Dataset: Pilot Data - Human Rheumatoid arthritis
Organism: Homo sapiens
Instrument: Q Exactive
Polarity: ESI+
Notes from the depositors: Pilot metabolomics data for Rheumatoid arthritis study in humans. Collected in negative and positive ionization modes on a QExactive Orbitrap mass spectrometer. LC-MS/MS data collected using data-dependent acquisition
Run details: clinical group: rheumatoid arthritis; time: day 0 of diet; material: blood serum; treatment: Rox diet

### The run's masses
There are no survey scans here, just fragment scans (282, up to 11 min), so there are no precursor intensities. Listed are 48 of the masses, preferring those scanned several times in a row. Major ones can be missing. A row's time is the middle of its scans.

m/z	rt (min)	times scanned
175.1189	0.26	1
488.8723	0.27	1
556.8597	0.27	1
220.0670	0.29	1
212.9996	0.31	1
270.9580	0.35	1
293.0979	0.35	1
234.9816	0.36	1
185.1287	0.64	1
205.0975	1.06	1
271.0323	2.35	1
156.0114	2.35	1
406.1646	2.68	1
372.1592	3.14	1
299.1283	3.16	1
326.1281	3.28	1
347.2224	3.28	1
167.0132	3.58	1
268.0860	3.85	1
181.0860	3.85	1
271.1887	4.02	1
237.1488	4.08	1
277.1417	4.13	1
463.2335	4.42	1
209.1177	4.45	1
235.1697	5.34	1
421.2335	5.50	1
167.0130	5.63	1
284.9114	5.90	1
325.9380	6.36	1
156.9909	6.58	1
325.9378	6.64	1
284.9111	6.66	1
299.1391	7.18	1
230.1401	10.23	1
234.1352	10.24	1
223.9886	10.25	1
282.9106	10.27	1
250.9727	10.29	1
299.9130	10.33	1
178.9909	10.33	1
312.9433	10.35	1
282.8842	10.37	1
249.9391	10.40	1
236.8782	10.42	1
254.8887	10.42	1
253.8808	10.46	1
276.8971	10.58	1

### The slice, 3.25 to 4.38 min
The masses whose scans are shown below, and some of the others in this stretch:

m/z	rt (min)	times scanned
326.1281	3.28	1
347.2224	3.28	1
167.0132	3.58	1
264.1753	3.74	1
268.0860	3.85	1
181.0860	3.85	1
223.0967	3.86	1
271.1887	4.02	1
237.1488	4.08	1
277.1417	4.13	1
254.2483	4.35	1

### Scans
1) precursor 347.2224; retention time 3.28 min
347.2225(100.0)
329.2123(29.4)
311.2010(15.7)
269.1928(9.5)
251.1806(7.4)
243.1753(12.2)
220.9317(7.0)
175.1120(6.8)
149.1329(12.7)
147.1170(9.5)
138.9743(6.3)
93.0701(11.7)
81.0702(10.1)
Ion formula C21H31O4+; adduct and structure open. (p = 1.00).
Peak formulas, by exact mass: 81.0702 = C6H9+; 93.0701 = C7H9+; 147.1170 = C11H15+; 149.1329 = C11H17+; 175.1120 = C12H15O+; 243.1753 = C17H23O+; 251.1806 = C19H23+; 311.2010 = C21H27O2+; 329.2123 = C21H29O3+; 347.2225 = C21H31O4+ (precursor)

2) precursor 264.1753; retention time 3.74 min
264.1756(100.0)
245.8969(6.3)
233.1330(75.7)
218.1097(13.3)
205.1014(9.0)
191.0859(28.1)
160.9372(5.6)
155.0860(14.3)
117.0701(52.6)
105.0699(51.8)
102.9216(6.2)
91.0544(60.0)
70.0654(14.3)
C19H21N, seen as [M+H]+. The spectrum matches Nortriptyline, CNCCC=C1c2ccccc2CCc2ccccc21 (MSI level 2).
Peak formulas, by exact mass: 70.0654 = C4H8N+; 91.0544 = C7H7+ benzyl/tropylium; 105.0699 = C8H9+; 117.0701 = C9H9+; 155.0860 = C12H11+; 191.0859 = C15H11+; 205.1014 = C16H13+ (piece *C=C1c2ccccc2CCc2ccccc21); 218.1097 = C17H14+•; 233.1330 = C18H17+; 264.1756 = C19H22N+ (precursor)

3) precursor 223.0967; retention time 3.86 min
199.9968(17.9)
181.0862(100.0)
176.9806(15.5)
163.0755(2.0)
Ion formula C12H15O4+; adduct and structure open. Possibly formed in the source. (p = 1.00).
Peak formulas, by exact mass: 181.0862 = C10H13O3+

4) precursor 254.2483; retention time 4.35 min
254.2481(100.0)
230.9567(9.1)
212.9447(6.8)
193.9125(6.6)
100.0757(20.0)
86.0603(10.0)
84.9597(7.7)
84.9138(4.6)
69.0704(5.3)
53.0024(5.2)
Ion formula C16H32NO+; adduct and structure open. (p = 0.98).
Peak formulas, by exact mass: 53.0024 = C3HO+; 69.0704 = C5H9+; 86.0603 = C4H8NO+; 100.0757 = C5H10NO+; 254.2481 = C16H32NO+ (precursor)

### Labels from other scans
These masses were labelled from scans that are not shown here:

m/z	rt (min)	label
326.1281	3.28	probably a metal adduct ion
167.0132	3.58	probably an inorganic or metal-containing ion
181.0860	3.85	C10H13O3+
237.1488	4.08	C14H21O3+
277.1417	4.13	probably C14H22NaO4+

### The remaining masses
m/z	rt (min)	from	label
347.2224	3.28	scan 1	C21H31O4+
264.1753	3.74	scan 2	putatively Nortriptyline, C19H21N [M+H]+
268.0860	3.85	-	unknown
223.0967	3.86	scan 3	C12H15O4+
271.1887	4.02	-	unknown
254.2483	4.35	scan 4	C16H32NO+